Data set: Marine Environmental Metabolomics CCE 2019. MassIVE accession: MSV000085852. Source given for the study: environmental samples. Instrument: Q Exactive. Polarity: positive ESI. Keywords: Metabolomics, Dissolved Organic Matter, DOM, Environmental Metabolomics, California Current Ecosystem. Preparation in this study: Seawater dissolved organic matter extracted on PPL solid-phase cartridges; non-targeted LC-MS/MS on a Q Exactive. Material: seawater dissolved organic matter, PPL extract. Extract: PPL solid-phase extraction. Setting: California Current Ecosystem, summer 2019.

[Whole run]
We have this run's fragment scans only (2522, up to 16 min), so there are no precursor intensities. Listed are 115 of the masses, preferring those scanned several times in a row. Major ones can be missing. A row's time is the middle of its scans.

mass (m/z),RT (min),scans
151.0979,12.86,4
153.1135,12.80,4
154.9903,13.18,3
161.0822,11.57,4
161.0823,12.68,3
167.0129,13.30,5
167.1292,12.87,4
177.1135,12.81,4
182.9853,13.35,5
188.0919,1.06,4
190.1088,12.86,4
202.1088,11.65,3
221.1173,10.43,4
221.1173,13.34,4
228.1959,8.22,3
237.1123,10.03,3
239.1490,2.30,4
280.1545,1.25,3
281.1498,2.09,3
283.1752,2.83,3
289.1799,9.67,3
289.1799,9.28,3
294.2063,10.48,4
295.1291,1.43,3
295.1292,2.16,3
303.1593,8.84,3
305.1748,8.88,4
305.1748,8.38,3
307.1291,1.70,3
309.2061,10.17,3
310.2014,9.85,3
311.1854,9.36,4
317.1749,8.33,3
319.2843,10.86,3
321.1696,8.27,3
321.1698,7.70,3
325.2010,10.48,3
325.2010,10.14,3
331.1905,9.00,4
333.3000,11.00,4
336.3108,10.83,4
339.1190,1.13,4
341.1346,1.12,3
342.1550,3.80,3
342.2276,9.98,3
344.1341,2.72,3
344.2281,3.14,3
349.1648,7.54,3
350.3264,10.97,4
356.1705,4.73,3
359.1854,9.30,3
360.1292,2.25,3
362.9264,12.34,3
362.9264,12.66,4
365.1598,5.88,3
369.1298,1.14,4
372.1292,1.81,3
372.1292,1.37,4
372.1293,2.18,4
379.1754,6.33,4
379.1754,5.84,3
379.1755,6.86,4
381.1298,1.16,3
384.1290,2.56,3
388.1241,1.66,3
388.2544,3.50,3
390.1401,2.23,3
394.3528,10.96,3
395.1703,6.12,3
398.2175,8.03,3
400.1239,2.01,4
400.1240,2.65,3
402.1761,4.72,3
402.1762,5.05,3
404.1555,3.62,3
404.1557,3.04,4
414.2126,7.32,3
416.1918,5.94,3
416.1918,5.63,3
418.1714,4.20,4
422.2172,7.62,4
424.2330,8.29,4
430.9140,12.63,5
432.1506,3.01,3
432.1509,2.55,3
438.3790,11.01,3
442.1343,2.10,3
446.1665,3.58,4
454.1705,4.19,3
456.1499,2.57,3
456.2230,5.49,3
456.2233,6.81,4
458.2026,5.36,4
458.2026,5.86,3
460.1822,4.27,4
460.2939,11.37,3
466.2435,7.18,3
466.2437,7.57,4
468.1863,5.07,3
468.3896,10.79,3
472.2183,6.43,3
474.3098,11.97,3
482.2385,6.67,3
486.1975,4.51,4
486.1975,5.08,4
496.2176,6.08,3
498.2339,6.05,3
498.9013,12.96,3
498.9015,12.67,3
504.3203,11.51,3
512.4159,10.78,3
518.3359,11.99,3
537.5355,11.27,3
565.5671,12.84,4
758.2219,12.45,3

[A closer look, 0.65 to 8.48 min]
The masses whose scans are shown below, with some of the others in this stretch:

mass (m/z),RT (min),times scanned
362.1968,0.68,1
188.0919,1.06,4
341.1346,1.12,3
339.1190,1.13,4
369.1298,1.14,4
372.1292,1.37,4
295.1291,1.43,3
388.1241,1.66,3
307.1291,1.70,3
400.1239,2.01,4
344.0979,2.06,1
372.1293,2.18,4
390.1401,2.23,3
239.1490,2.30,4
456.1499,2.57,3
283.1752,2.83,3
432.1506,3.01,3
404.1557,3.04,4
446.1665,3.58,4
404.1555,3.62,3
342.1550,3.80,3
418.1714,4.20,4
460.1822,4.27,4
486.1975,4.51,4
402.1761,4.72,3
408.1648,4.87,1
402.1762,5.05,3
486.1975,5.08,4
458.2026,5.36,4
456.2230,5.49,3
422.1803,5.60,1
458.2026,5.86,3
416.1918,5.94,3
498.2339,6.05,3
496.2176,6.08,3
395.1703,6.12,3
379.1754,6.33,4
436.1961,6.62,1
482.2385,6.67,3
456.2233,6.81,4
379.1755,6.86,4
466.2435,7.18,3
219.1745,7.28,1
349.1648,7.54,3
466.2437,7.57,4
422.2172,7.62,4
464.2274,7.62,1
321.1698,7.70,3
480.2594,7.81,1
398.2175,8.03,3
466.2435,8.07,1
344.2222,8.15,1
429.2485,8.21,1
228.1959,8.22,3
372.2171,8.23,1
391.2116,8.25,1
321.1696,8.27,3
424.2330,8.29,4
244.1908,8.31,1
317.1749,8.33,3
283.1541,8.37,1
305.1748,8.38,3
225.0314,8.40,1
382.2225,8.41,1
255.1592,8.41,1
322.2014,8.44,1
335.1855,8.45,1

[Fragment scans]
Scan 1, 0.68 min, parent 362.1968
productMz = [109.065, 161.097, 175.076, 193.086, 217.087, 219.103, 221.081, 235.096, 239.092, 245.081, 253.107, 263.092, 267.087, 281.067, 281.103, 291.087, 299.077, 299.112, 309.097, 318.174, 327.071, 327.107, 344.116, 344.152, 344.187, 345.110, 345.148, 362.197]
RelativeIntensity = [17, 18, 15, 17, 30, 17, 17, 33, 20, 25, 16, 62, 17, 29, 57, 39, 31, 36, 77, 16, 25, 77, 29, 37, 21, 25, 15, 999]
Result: Precursor loses H2O to 344.187. Small ions: 109.065 C7H9O+.

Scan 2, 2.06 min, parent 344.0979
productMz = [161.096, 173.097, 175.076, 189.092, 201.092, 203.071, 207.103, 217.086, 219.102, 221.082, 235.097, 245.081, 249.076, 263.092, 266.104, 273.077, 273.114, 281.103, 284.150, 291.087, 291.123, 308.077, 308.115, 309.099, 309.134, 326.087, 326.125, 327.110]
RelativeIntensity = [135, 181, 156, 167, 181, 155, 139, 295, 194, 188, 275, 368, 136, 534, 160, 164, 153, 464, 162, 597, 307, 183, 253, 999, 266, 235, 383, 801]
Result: Precursor loses 2 H2O to 308.077.

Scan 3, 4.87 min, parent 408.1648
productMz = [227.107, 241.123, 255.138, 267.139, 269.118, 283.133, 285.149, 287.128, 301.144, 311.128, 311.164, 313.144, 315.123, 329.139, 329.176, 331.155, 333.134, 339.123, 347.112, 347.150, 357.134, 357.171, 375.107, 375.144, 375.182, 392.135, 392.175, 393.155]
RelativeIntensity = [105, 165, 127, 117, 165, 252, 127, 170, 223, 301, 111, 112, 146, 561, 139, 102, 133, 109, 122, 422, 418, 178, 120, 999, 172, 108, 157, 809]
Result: Reads as metal adduct ion.

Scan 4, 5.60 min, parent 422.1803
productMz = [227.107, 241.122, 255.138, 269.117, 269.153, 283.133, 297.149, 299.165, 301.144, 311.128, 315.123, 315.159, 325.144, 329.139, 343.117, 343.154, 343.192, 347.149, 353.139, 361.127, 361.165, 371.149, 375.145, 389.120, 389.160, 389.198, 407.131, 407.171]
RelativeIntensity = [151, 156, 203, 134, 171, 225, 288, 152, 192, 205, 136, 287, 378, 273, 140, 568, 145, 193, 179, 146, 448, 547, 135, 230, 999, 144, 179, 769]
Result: Reads as metal adduct ion.

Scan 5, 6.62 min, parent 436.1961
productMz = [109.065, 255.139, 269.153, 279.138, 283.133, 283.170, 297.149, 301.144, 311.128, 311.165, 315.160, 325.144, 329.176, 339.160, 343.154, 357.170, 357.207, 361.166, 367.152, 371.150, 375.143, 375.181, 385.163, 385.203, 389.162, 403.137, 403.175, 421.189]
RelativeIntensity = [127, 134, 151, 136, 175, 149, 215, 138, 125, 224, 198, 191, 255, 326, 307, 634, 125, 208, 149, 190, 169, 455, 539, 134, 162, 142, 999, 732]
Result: Ion formula probably C22H30NO8+. Another ion of the same compound would help confirm this.
Annotated peaks: 109.065 = C7H9O+ | 255.139 = C17H19O2+ | 279.138 = C19H19O2+ | 283.133 = C18H19O3+ | 283.170 = C19H23O2+ | 297.149 = C19H21O3+ | 301.144 = C18H21O4+ | 311.165 = C20H23O3+ | 315.160 = C19H23O4+ | 325.144 = C20H21O4+ | 329.176 = C20H25O4+ | 339.160 = C21H23O4+ | 343.154 = C20H23O5+ loss of C2H7NO3 | 357.170 = C21H25O5+ loss of CH5NO3 | 361.166 = C20H25O6+ loss of C2H5NO2 | 371.150 = C21H23O6+ | 375.181 = C21H27O6+ loss of CH3NO2

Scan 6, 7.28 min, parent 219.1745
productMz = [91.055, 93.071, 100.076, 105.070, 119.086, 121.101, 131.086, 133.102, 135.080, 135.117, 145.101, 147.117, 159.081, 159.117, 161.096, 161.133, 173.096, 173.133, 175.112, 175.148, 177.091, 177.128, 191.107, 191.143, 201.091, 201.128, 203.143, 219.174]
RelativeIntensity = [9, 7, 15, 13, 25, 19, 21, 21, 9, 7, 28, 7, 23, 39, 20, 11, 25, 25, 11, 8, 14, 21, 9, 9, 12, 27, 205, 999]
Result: Composition C15H23O+; not identified further.
Annotated peaks: 91.055 = C7H7+ | 105.070 = C8H9+ | 119.086 = C9H11+ | 121.101 = C9H13+ loss of C6H10O | 131.086 = C10H11+ loss of C5H12O | 133.102 = C10H13+ loss of C5H10O | 135.080 = C9H11O+ loss of C6H12 | 145.101 = C11H13+ loss of C4H10O | 159.117 = C12H15+ loss of C3H8O | 161.096 = C11H13O+ loss of C4H10 | 161.133 = C12H17+ loss of C3H6O | 173.133 = C13H17+ loss of C2H6O | 175.112 = C12H15O+ loss of C3H8 | 177.128 = C12H17O+ loss of C3H6 | 203.143 = C14H19O+ loss of CH4 | 219.174 = precursor

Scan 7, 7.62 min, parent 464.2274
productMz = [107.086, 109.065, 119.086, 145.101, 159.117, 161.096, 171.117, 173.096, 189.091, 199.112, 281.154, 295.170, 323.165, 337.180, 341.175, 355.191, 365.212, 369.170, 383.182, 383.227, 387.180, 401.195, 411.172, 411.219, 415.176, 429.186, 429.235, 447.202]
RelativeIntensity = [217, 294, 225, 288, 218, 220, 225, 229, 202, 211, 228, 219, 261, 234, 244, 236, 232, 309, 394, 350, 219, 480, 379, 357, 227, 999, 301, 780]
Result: Likely formula C24H30O8 ([M+NH4]+, ion C24H34NO8+).
Annotated peaks: 107.086 = C8H11+ | 109.065 = C7H9O+ | 119.086 = C9H11+ | 145.101 = C11H13+ | 159.117 = C12H15+ | 161.096 = C11H13O+ | 171.117 = C13H15+ | 173.096 = C12H13O+ | 189.091 = C12H13O2+ | 199.112 = C14H15O+ | 281.154 = C19H21O2+ | 295.170 = C20H23O2+ | 323.165 = C21H23O3+ | 341.175 = C21H25O4+ | 355.191 = C22H27O4+ | 415.176 = C23H27O7+

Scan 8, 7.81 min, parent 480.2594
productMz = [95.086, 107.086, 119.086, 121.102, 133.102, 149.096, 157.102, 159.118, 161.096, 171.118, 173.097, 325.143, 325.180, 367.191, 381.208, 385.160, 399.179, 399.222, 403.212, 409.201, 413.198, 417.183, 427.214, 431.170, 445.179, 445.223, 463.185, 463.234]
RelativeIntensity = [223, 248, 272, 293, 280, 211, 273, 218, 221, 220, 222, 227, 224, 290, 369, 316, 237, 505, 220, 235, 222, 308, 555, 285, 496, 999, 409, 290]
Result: Likely formula C25H34O8 ([M+NH4]+, ion C25H38NO8+).
Annotated peaks: 95.086 = C7H11+ | 107.086 = C8H11+ | 119.086 = C9H11+ | 121.102 = C9H13+ | 133.102 = C10H13+ | 149.096 = C10H13O+ | 157.102 = C12H13+ | 159.118 = C12H15+ | 161.096 = C11H13O+ | 171.118 = C13H15+ | 173.097 = C12H13O+ | 367.191 = C23H27O4+ | 381.208 = C24H29O4+ | 403.212 = C23H31O6+ loss of C2H7NO2 | 413.198 = C24H29O6+ | 427.214 = C25H31O6+ loss of 2 H2O + NH3 | 445.223 = C25H33O7+ loss of H2O + NH3 | 463.234 = C25H35O8+ loss of NH3

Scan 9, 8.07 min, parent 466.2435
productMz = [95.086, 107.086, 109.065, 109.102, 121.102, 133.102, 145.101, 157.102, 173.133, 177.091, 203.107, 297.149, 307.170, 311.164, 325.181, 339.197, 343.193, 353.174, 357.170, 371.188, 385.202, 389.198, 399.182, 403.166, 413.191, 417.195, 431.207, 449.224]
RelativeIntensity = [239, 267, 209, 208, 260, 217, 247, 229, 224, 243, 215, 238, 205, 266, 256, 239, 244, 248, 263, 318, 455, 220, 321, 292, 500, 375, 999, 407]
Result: Likely formula C24H32O8 ([M+NH4]+, ion C24H36NO8+).
Annotated peaks: 95.086 = C7H11+ | 107.086 = C8H11+ | 109.065 = C7H9O+ | 109.102 = C8H13+ | 121.102 = C9H13+ | 133.102 = C10H13+ | 145.101 = C11H13+ | 157.102 = C12H13+ | 173.133 = C13H17+ | 177.091 = C11H13O2+ | 203.107 = C13H15O2+ | 307.170 = C21H23O2+ | 325.181 = C21H25O3+ | 339.197 = C22H27O3+ | 343.193 = C21H27O4+ | 371.188 = C22H27O5+ | 385.202 = C23H29O5+ | 389.198 = C22H29O6+ loss of C2H7NO2 | 399.182 = C23H27O6+ | 431.207 = C24H31O7+ loss of H2O + NH3

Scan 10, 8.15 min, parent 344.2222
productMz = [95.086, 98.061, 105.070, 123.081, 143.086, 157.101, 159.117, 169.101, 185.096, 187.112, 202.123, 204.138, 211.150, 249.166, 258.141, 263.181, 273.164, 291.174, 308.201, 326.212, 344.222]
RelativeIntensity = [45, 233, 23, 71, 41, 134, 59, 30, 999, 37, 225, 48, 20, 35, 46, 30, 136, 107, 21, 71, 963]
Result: Composition C21H30NO3+; not identified further.
Annotated peaks: 95.086 = C7H11+ | 98.061 = C5H8NO+ | 123.081 = C8H11O+ | 143.086 = C11H11+ | 157.101 = C12H13+ | 159.117 = C12H15+ | 185.096 = C13H13O+ | 202.123 = C13H16NO+ | 204.138 = C13H18NO+ | 344.222 = precursor

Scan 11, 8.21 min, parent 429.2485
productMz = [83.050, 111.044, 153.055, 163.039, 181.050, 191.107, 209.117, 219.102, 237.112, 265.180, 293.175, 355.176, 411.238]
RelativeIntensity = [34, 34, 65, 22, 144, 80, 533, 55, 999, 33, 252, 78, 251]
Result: Likely formula C22H36O8 ([M+H]+, ion C22H37O8+).
Annotated peaks: 153.055 = C8H9O3+ | 181.050 = C9H9O4+ | 191.107 = C12H15O2+ | 209.117 = C12H17O3+ | 219.102 = C13H15O3+ | 237.112 = C13H17O4+ | 293.175 = C17H25O4+ | 355.176 = C18H27O7+ loss of C4H10O | 411.238 = C22H35O7+ loss of H2O

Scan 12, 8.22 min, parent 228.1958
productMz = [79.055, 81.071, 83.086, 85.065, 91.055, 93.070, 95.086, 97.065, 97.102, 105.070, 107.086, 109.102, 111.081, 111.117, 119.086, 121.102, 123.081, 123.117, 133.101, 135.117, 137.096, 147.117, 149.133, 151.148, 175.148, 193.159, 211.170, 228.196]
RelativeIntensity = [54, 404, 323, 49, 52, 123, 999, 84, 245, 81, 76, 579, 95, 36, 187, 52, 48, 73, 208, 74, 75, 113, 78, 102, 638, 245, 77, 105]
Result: Composition C13H26NO2+; not identified further. Class: Fatty Acyls.
Annotated peaks: 79.055 = C6H7+ | 81.071 = C6H9+ | 83.086 = C6H11+ | 85.065 = C5H9O+ | 91.055 = C7H7+ | 93.070 = C7H9+ | 95.086 = C7H11+ | 97.065 = C6H9O+ | 97.102 = C7H13+ | 105.070 = C8H9+ | 107.086 = C8H11+ | 109.102 = C8H13+ | 111.081 = C7H11O+ | 119.086 = C9H11+ | 121.102 = C9H13+ | 123.081 = C8H11O+ | 123.117 = C9H15+ | 133.101 = C10H13+ | 135.117 = C10H15+ | 147.117 = C11H15+ | 149.133 = C11H17+ | 151.148 = C11H19+ loss of C2H7NO2 | 175.148 = C13H19+ loss of 2 H2O + NH3 | 193.159 = C13H21O+ loss of H2O + NH3 | 211.170 = C13H23O2+ loss of NH3 | 228.196 = precursor

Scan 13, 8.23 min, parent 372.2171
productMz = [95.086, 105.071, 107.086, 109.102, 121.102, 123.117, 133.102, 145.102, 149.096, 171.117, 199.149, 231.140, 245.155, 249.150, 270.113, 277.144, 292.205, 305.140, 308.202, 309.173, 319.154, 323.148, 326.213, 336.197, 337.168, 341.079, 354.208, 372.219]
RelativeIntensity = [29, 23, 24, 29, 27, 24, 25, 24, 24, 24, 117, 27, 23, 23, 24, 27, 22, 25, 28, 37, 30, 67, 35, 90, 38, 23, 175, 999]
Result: Composition C22H30NO4+; not identified further.
Annotated peaks: 95.086 = C7H11+ | 105.071 = C8H9+ | 107.086 = C8H11+ | 109.102 = C8H13+ | 121.102 = C9H13+ | 123.117 = C9H15+ | 133.102 = C10H13+ | 145.102 = C11H13+ | 149.096 = C10H13O+ | 171.117 = C13H15+ | 199.149 = C15H19+ | 231.140 = C15H19O2+ | 245.155 = C16H21O2+ | 249.150 = C15H21O3+ | 270.113 = C16H16NO3+ | 277.144 = C16H21O4+ loss of C6H9N | 292.205 = C18H28O3+• | 308.202 = C21H26NO+ loss of CH2O2 + H2O | 326.213 = C21H28NO2+ loss of CH2O2 | 336.197 = C22H26NO2+ loss of 2 H2O | 354.208 = C22H28NO3+ loss of H2O | 372.219 = precursor

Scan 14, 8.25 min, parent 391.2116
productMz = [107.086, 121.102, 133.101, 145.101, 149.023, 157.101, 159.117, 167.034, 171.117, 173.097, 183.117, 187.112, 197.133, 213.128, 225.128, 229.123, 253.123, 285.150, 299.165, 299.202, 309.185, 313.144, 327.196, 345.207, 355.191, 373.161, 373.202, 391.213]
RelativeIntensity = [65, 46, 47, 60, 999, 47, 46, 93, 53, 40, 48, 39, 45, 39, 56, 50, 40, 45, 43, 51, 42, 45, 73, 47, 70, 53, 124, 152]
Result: Composition C22H31O6+; not identified further.
Annotated peaks: 107.086 = C8H11+ | 121.102 = C9H13+ | 133.101 = C10H13+ | 145.101 = C11H13+ | 149.023 = C8H5O3+ | 157.101 = C12H13+ | 159.117 = C12H15+ | 167.034 = C8H7O4+ | 171.117 = C13H15+ | 183.117 = C14H15+ | 197.133 = C15H17+ | 225.128 = C16H17O+ | 229.123 = C15H17O2+ | 285.150 = C18H21O3+ | 299.165 = C19H23O3+ loss of C3H8O3 | 299.202 = C20H27O2+ loss of C2H4O4 | 327.196 = C21H27O3+ loss of CH2O2 + H2O | 345.207 = C21H29O4+ loss of CH2O2 | 355.191 = C22H27O4+ loss of 2 H2O | 373.202 = C22H29O5+ loss of H2O | 391.213 = precursor

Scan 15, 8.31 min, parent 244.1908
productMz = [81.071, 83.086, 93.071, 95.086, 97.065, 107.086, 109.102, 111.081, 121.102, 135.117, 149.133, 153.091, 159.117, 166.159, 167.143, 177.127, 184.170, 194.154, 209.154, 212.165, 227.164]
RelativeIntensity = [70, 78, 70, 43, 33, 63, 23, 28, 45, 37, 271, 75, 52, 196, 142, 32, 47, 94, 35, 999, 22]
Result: Likely formula C13H25NO3 ([M+H]+, ion C13H26NO3+). Class: Fatty Acyls.
Annotated peaks: 81.071 = C6H9+ | 83.086 = C6H11+ | 93.071 = C7H9+ | 95.086 = C7H11+ | 107.086 = C8H11+ | 121.102 = C9H13+ | 149.133 = C11H17+ | 159.117 = C12H15+ | 166.159 = C11H20N+ loss of C2H6O3 | 167.143 = C11H19O+ loss of C2H7NO2 | 184.170 = C11H22NO+ loss of C2H4O2 | 194.154 = C12H20NO+ | 212.165 = C12H22NO2+ loss of CH4O

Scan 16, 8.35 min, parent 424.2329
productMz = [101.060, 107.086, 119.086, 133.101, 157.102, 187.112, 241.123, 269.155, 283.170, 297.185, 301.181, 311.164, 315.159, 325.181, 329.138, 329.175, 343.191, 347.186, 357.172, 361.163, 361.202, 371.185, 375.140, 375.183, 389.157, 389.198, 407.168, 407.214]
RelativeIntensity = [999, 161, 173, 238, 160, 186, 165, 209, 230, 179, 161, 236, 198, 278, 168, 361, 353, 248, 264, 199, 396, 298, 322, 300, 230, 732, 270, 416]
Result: Likely formula C22H30O7 ([M+NH4]+, ion C22H34NO7+).
Annotated peaks: 101.060 = C5H9O2+ | 107.086 = C8H11+ | 119.086 = C9H11+ | 133.101 = C10H13+ | 157.102 = C12H13+ | 187.112 = C13H15O+ | 283.170 = C19H23O2+ | 297.185 = C20H25O2+ | 301.181 = C19H25O3+ | 325.181 = C21H25O3+ | 329.175 = C20H25O4+ | 343.191 = C21H27O4+ | 347.186 = C20H27O5+ loss of C2H7NO2 | 357.172 = C21H25O5+ | 361.202 = C21H29O5+ loss of CH5NO2 | 389.198 = C22H29O6+ loss of H2O + NH3

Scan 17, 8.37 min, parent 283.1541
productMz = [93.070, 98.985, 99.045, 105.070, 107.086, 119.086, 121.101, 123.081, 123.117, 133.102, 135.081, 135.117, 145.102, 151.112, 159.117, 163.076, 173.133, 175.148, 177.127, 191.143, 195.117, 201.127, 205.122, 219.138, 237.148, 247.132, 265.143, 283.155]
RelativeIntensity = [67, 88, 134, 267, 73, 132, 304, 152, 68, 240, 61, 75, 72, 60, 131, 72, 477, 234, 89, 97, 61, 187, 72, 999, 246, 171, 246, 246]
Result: Likely formula C15H22O5 ([M+H]+, ion C15H23O5+).
Annotated peaks: 93.070 = C7H9+ | 99.045 = C5H7O2+ | 105.070 = C8H9+ | 107.086 = C8H11+ | 119.086 = C9H11+ | 121.101 = C9H13+ | 123.081 = C8H11O+ | 123.117 = C9H15+ | 133.102 = C10H13+ | 135.081 = C9H11O+ | 135.117 = C10H15+ | 145.102 = C11H13+ | 151.112 = C10H15O+ | 159.117 = C12H15+ | 163.076 = C10H11O2+ | 173.133 = C13H17+ | 175.148 = C13H19+ | 191.143 = C13H19O+ loss of C2H4O4 | 201.127 = C14H17O+ | 205.122 = C13H17O2+ loss of C2H6O3 | 219.138 = C14H19O2+ loss of CH2O2 + H2O | 283.155 = precursor

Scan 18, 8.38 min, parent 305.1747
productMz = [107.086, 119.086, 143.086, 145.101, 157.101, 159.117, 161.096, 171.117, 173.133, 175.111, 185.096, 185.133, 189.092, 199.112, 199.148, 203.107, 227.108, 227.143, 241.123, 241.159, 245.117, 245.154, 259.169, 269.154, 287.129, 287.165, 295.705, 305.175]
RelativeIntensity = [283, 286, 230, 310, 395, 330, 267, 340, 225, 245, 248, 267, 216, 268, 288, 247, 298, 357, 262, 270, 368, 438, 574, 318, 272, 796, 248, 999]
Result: Composition C18H25O4+; not identified further.
Annotated peaks: 107.086 = C8H11+ | 119.086 = C9H11+ | 143.086 = C11H11+ | 145.101 = C11H13+ | 157.101 = C12H13+ | 159.117 = C12H15+ | 161.096 = C11H13O+ | 171.117 = C13H15+ | 173.133 = C13H17+ | 185.096 = C13H13O+ | 185.133 = C14H17+ | 189.092 = C12H13O2+ | 199.112 = C14H15O+ | 199.148 = C15H19+ | 203.107 = C13H15O2+ | 227.108 = C15H15O2+ | 241.123 = C16H17O2+ | 269.154 = C18H21O2+ loss of 2 H2O | 287.165 = C18H23O3+ loss of H2O | 305.175 = precursor

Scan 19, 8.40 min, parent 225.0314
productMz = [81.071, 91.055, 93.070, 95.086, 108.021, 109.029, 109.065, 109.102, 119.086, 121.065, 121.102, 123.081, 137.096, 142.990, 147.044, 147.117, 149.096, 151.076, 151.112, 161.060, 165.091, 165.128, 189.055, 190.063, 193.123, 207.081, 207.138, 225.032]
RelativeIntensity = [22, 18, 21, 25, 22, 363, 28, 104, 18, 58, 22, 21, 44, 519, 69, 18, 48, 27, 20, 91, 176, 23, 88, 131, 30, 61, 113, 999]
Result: Likely formula C11H9ClO3 ([M+H]+, ion C11H10ClO3+).
Annotated peaks: 109.029 = C6H5O2+ | 109.065 = C7H9O+ | 121.065 = C8H9O+ | 142.990 = C6H4ClO2+ loss of C5H6O | 147.044 = C9H7O2+ loss of C2H3ClO | 161.060 = C10H9O2+ loss of CHClO | 189.055 = C11H9O3+ loss of HCl | 190.063 = C11H10O3+• | 225.032 = precursor

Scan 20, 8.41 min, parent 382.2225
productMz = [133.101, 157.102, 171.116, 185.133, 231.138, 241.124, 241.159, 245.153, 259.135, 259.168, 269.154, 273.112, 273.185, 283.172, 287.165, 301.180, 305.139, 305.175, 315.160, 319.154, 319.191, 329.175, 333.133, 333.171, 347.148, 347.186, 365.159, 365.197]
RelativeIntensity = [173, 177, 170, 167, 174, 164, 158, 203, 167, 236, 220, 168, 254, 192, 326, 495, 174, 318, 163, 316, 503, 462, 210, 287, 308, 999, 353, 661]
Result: Likely formula C20H28O6 ([M+NH4]+, ion C20H32NO6+).
Annotated peaks: 133.101 = C10H13+ | 157.102 = C12H13+ | 185.133 = C14H17+ | 269.154 = C18H21O2+ | 273.185 = C18H25O2+ | 287.165 = C18H23O3+ | 301.180 = C19H25O3+ | 305.139 = C17H21O5+ | 305.175 = C18H25O4+ loss of C2H7NO2 | 315.160 = C19H23O4+ | 319.191 = C19H27O4+ loss of CH5NO2 | 329.175 = C20H25O4+ loss of 2 H2O + NH3 | 333.171 = C19H25O5+ | 347.186 = C20H27O5+ loss of H2O + NH3 | 365.197 = C20H29O6+ loss of NH3

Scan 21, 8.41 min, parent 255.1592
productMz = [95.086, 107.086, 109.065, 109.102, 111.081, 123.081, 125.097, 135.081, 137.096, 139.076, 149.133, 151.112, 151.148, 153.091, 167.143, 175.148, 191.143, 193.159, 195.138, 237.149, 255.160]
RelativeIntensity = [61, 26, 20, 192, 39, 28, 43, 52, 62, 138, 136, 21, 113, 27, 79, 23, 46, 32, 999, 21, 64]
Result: Likely formula C14H22O4 ([M+H]+, ion C14H23O4+).
Annotated peaks: 95.086 = C7H11+ | 109.102 = C8H13+ | 125.097 = C8H13O+ | 135.081 = C9H11O+ | 137.096 = C9H13O+ | 139.076 = C8H11O2+ | 149.133 = C11H17+ | 151.148 = C11H19+ | 167.143 = C11H19O+ loss of C3H4O3 | 191.143 = C13H19O+ loss of CH2O2 + H2O | 195.138 = C12H19O2+ loss of C2H4O2 | 255.160 = precursor

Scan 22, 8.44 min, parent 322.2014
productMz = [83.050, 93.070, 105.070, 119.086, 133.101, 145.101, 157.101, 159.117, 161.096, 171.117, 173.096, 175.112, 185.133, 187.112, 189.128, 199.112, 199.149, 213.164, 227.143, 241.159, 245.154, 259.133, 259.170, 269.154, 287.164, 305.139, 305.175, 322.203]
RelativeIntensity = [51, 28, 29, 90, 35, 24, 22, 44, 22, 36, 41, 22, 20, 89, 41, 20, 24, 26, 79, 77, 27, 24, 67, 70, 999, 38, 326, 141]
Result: Likely formula C18H24O4 ([M+NH4]+, ion C18H28NO4+).
Structure candidates for C18H24O4 [M+NH4]+, most likely first: CC1=CC(=O)C(C)(CCC(=O)O)C2C3CC4CC12CC4(C)O3 0.14 | CC(C=CC1(O)C(C)=C(C2CC2)C(=O)CC1(C)C)=CC(=O)O 0.13 | C=CCC1=C(C)C(O)(C=CC(C)=CC(=O)O)C(C)(C)CC1=O 0.06 | CC12CCC34CC3(CC(=O)O)C(=O)CCC4C1(C)CCC2=O 0.06 | something else 0.61
Annotated peaks: 83.050 = C5H7O+ | 119.086 = C9H11+ | 159.117 = C12H15+ | 173.096 = C12H13O+ | 187.112 = C13H15O+ | 189.128 = C13H17O+ | 227.143 = C16H19O+ | 241.159 = C17H21O+ | 259.170 = C17H23O2+ loss of CH5NO2 | 269.154 = C18H21O2+ loss of 2 H2O + NH3 | 287.164 = C18H23O3+ loss of H2O + NH3 | 322.203 = precursor

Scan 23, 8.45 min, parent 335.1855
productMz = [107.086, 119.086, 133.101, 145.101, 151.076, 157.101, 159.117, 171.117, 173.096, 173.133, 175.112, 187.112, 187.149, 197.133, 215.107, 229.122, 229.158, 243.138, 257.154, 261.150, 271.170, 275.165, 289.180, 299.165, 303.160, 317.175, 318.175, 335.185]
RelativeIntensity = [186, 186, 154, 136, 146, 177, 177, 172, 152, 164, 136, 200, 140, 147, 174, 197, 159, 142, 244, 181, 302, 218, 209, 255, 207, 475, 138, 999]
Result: Composition C19H27O5+; not identified further.
Annotated peaks: 107.086 = C8H11+ | 119.086 = C9H11+ | 133.101 = C10H13+ | 145.101 = C11H13+ | 151.076 = C9H11O2+ | 157.101 = C12H13+ | 159.117 = C12H15+ | 171.117 = C13H15+ | 173.096 = C12H13O+ | 173.133 = C13H17+ | 175.112 = C12H15O+ | 187.112 = C13H15O+ | 187.149 = C14H19+ | 197.133 = C15H17+ | 243.138 = C16H19O2+ loss of C3H8O3 | 257.154 = C17H21O2+ loss of C2H6O3 | 261.150 = C16H21O3+ loss of C3H6O2 | 271.170 = C18H23O2+ loss of CH2O2 + H2O | 275.165 = C17H23O3+ loss of C2H4O2 | 289.180 = C18H25O3+ loss of CH2O2 | 299.165 = C19H23O3+ loss of 2 H2O | 303.160 = C18H23O4+ loss of CH4O | 317.175 = C19H25O4+ loss of H2O | 335.185 = precursor

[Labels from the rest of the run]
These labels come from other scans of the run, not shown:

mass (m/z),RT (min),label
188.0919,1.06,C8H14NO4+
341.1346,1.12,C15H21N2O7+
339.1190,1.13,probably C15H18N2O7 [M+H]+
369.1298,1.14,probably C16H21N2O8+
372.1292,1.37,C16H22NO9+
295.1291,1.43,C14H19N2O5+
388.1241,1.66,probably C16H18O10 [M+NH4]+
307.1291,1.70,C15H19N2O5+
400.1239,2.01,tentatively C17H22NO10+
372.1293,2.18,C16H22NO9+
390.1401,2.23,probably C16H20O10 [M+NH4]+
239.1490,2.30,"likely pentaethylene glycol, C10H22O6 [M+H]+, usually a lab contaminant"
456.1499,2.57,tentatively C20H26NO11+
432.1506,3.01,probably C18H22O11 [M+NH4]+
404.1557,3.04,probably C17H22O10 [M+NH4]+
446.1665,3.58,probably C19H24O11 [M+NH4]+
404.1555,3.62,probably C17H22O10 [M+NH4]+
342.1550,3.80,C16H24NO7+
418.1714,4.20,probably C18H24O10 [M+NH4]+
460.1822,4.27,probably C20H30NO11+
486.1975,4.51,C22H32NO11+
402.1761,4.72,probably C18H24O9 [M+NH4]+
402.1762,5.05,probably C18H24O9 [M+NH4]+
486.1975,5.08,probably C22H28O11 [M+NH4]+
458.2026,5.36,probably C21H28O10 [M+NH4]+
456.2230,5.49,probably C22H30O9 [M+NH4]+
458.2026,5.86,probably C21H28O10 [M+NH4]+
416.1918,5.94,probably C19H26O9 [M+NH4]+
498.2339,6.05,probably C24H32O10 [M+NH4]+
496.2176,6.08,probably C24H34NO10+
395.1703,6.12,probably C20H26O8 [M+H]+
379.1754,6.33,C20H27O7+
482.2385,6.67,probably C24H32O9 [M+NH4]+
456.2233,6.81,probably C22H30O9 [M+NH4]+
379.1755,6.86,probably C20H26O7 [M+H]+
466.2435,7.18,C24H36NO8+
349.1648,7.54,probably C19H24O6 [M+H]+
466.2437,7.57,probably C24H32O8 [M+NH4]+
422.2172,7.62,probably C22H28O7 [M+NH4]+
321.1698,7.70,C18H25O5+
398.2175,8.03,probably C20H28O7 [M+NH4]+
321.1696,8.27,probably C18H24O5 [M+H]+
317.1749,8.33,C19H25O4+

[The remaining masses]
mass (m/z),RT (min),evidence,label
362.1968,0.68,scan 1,not assigned
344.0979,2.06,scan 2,not assigned
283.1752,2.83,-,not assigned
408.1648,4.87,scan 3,probably a metal adduct ion
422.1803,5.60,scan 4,probably a metal adduct ion
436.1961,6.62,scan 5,tentatively C22H30NO8+
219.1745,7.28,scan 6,C15H23O+
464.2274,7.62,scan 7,probably C24H30O8 [M+NH4]+
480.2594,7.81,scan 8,probably C25H34O8 [M+NH4]+
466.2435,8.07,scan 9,probably C24H32O8 [M+NH4]+
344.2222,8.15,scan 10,C21H30NO3+
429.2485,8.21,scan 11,probably C22H36O8 [M+H]+
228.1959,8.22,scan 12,C13H26NO2+
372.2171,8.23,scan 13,C22H30NO4+
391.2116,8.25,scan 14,C22H31O6+
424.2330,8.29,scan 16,probably C22H30O7 [M+NH4]+
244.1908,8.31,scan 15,probably C13H25NO3 [M+H]+
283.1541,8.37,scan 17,probably C15H22O5 [M+H]+
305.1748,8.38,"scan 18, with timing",probably [M+H]+ of the molecule that gives 322.2014 (C18H24O4)
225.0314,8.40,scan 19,probably C11H9ClO3 [M+H]+
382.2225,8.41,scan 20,probably C20H28O6 [M+NH4]+
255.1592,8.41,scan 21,probably C14H22O4 [M+H]+
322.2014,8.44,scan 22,probably C18H24O4 [M+NH4]+
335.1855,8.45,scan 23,C19H27O5+

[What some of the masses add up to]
- At 8.44 min, 2 masses probably come from one molecule, C18H24O4: 322.2014 [M+NH4]+ and 305.1748 [M+H]+.